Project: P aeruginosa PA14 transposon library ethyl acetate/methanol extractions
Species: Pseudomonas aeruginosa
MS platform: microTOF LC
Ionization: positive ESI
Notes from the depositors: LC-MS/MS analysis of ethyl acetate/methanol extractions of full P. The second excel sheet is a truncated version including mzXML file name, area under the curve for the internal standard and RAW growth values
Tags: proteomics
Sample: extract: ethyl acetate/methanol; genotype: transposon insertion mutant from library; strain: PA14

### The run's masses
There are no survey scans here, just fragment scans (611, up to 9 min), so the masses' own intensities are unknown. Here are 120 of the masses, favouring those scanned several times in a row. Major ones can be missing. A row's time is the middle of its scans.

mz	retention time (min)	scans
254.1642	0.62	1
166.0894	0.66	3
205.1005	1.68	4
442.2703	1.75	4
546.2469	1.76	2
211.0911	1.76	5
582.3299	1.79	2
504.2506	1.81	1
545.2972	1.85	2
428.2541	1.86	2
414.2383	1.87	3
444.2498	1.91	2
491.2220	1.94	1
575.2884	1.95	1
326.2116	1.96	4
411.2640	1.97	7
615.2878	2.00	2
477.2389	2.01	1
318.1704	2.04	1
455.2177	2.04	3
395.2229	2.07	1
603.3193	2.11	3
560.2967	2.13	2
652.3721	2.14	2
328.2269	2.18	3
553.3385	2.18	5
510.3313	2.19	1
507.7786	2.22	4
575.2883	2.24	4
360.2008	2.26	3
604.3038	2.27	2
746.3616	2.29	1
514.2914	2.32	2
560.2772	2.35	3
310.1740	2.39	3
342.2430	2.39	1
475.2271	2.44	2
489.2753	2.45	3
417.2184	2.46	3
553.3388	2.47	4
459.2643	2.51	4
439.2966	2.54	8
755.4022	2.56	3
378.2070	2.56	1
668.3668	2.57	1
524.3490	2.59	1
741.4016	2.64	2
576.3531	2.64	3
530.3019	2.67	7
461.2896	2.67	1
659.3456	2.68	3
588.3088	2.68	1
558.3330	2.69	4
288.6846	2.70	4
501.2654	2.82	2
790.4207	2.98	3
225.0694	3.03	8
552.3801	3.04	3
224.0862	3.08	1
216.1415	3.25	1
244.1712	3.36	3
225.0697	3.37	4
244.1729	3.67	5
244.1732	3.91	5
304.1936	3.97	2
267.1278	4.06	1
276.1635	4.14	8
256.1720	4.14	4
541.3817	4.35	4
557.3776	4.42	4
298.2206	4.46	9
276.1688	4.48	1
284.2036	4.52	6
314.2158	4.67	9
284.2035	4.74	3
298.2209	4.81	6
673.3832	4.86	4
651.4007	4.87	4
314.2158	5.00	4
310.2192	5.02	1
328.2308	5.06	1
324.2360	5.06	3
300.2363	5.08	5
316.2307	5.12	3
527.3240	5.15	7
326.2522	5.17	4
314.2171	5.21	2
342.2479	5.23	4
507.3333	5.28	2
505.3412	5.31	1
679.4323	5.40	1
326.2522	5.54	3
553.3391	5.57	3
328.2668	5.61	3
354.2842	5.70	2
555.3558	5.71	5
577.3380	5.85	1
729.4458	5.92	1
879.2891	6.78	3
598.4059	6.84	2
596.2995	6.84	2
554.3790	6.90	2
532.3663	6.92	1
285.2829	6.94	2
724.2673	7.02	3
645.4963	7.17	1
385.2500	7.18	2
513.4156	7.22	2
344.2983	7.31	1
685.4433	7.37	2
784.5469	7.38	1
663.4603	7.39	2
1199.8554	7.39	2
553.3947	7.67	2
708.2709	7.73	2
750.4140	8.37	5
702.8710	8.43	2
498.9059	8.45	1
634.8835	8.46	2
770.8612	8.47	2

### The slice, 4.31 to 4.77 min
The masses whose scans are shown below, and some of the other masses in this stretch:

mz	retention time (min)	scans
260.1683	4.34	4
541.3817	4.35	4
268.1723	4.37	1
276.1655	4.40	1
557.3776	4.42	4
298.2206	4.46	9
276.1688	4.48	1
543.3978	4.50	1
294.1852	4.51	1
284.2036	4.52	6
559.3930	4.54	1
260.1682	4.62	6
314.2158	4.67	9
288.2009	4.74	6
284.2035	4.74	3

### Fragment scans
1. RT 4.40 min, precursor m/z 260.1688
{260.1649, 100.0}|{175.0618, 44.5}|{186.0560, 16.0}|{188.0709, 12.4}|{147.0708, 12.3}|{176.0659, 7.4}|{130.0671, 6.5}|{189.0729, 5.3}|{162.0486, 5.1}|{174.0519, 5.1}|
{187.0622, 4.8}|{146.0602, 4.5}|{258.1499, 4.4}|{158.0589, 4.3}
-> [M+H]+ of C16H21NO2; best candidate, uncertain: 2-heptyl-3-hydroxy-4(1H)-Quinolone, CCCCCCCc1nc2ccccc2c(O)c1O.

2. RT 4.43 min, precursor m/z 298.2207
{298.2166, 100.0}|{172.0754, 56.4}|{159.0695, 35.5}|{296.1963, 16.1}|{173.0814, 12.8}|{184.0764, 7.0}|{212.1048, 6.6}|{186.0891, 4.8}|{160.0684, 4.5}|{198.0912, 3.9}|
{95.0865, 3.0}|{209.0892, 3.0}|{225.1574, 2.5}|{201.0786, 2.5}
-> [M+H]+ of C20H27NO; a weak lead is CCCCCCCCC=CCc1cc(=O)c2ccccc2[nH]1 or something close to it.
Peaks:
  95.0865 C7H11+
  172.0754 C11H10NO+
  184.0764 C12H10NO+
  186.0891 C12H12NO+
  198.0912 C13H12NO+
  212.1048 C14H14NO+ (C6H14 lost)
  298.2166 precursor

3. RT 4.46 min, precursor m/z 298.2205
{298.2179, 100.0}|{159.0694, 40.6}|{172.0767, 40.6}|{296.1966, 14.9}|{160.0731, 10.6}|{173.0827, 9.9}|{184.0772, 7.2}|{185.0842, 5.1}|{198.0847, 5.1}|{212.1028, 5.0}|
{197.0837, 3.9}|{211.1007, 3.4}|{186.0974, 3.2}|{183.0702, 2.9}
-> [M+H]+ of C20H27NO; a weak lead is CCCCCCCCC=CCc1cc(=O)c2ccccc2[nH]1 or something close to it.
Structure candidates for C20H27NO [M+H]+, most likely first:
  CCCCCCCCC=CCc1cc(=O)c2ccccc2[nH]1 49%
  2-[(E)-dec-1-enyl]-1-methylquinolin-4-one, CCCCCCCCC=Cc1cc(=O)c2ccccc2n1C 6%
  2-octyl-1-prop-1-enylquinolin-4-one, CC=Cn1c(CCCCCCCC)cc(=O)c2ccccc21 4%
  not listed 41%
Peaks:
  172.0767 C11H10NO+
  184.0772 C12H10NO+
  298.2179 precursor

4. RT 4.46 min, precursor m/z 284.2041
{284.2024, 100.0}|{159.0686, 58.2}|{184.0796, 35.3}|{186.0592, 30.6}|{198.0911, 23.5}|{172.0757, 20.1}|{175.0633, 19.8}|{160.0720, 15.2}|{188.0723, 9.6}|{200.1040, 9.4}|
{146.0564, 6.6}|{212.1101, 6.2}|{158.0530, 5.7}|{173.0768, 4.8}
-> Ion C19H26NO+, likely [M+H]+ of C19H25NO; structure open.

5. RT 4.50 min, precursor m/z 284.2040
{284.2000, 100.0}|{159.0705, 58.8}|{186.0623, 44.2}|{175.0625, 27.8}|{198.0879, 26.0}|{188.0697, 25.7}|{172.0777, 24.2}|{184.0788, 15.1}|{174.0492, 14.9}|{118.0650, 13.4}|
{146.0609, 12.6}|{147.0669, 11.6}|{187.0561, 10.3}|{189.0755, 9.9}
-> Composition C19H26NO+; not identified further. A better scan would help confirm this. Much of the strong signal is not assigned to this ion.

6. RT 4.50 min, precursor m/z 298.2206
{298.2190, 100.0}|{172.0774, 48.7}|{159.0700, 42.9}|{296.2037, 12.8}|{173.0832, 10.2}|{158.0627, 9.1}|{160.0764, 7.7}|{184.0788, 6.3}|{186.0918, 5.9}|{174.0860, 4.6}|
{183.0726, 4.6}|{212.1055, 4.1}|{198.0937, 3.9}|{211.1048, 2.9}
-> [M+H]+ of C20H27NO; a weak lead is CCCCCCCCC=CCc1cc(=O)c2ccccc2[nH]1 or something close to it.

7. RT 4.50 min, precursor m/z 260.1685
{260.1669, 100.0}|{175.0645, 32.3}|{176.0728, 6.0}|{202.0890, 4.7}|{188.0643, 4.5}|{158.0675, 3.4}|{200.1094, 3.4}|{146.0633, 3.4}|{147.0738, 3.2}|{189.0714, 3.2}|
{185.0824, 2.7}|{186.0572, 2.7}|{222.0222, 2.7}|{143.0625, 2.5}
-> Likely calcium adduct ion: CaC15H26N+. A better scan would help confirm this.

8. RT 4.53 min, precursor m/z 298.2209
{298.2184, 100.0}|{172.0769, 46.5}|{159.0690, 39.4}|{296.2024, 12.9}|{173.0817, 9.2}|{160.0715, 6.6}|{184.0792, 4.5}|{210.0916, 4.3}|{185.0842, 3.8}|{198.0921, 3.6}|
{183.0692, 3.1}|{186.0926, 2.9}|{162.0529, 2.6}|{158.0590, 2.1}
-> [M+H]+ of C20H27NO; a weak lead is CCCCCCCCC=CCc1cc(=O)c2ccccc2[nH]1 or something close to it.
Peaks:
  158.0590 C10H8NO+
  172.0769 C11H10NO+
  186.0926 C12H12NO+
  198.0921 C13H12NO+
  298.2184 precursor

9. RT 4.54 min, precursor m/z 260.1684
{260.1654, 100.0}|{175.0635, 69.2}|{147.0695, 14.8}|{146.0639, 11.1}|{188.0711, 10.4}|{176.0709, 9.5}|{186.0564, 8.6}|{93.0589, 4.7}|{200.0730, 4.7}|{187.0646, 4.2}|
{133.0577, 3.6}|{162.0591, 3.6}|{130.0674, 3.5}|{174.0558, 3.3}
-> Ion C16H22NO2+, likely [M+H]+ of C16H21NO2; structure open.
Structure candidates for C16H21NO2 [M+H]+, most likely first:
  2-heptyl-3-hydroxy-4(1H)-Quinolone, CCCCCCCc1nc2ccccc2c(O)c1O 25%
  not listed 75%
Peaks:
  174.0558 C10H8NO2+ (C6H14 lost)
  176.0709 C10H10NO2+ (C6H12 lost)
  188.0711 C11H10NO2+ (C5H12 lost)
  260.1654 precursor

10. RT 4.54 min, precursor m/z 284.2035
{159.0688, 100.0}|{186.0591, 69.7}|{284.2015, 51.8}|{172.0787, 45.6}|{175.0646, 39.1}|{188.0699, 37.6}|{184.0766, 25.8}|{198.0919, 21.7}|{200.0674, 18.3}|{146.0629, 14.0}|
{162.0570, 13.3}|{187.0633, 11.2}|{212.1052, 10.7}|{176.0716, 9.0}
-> Composition C19H26NO+; not identified further. Much of the strong signal is not assigned to this ion.

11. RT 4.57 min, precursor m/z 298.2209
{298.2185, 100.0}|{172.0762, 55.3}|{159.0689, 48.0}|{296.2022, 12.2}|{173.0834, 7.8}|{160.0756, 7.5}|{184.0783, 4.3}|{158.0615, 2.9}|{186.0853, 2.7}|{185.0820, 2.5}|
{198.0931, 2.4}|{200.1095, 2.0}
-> [M+H]+ of C20H27NO; a weak lead is CCCCCCCCC=CCc1cc(=O)c2ccccc2[nH]1 or something close to it. Class: Quinolines and derivatives.
Peaks:
  158.0615 C10H8NO+
  160.0756 C10H10NO+
  172.0762 C11H10NO+
  198.0931 C13H12NO+
  298.2185 precursor

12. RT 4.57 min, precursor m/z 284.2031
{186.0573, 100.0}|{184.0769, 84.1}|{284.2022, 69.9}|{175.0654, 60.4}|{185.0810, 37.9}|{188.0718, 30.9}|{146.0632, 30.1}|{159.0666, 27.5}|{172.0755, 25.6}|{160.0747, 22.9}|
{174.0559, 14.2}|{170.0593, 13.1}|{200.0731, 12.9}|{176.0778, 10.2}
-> Likely calcium adduct ion: CaC13H30N3O+.

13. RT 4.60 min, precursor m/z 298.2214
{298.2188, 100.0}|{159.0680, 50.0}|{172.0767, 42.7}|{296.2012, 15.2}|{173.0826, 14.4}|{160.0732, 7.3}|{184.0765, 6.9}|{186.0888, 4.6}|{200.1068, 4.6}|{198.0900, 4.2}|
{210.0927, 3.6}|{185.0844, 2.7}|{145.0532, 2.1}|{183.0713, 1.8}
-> [M+H]+ of C20H27NO; a weak lead is CCCCCCCCC=CCc1cc(=O)c2ccccc2[nH]1 or something close to it.
Peaks:
  172.0767 C11H10NO+
  184.0765 C12H10NO+
  198.0900 C13H12NO+
  200.1068 C13H14NO+ (C7H14 lost)
  298.2188 precursor

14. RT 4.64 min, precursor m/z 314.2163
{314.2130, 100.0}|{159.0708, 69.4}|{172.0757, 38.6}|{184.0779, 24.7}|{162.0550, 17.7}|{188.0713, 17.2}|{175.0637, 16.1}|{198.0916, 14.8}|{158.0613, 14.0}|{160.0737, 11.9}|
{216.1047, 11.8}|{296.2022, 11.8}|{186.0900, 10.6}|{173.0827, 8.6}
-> Ion C20H28NO2+, likely [M+H]+ of C20H27NO2; structure open.
Peaks:
  158.0613 C10H8NO+
  162.0550 C9H8NO2+
  172.0757 C11H10NO+
  186.0900 C12H12NO+
  188.0713 C11H10NO2+
  198.0916 C13H12NO+
  296.2022 C20H26NO+ (H2O lost)
  314.2130 precursor

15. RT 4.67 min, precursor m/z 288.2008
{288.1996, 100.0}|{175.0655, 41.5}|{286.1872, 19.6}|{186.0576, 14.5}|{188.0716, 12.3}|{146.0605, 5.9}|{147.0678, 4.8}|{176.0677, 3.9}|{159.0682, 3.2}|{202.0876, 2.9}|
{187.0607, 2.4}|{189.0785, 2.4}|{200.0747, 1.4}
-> Likely magnesium adduct ion: MgC14H29N2ONa+.

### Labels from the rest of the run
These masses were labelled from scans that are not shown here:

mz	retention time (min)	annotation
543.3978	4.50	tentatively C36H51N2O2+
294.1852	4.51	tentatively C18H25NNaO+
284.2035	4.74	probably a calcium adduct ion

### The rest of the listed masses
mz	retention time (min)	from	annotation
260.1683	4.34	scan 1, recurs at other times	tentatively 2-heptyl-3-hydroxy-4(1H)-Quinolone, C16H21NO2 [M+H]+ (perhaps background, or a peak's tail)
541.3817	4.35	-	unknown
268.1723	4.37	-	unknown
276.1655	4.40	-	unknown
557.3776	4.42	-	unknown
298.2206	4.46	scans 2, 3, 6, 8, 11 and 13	tentatively CCCCCCCCC=CCc1cc(=O)c2ccccc2[nH]1 or an isomer, C20H27NO [M+H]+
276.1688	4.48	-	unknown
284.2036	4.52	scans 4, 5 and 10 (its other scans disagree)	probably C19H25NO [M+H]+
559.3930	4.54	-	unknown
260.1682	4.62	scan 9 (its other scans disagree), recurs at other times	probably C16H21NO2 [M+H]+ (perhaps background, or a peak's tail)
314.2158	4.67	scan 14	probably C20H27NO2 [M+H]+
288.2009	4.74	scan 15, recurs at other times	probably a magnesium adduct ion (perhaps background, or a peak's tail)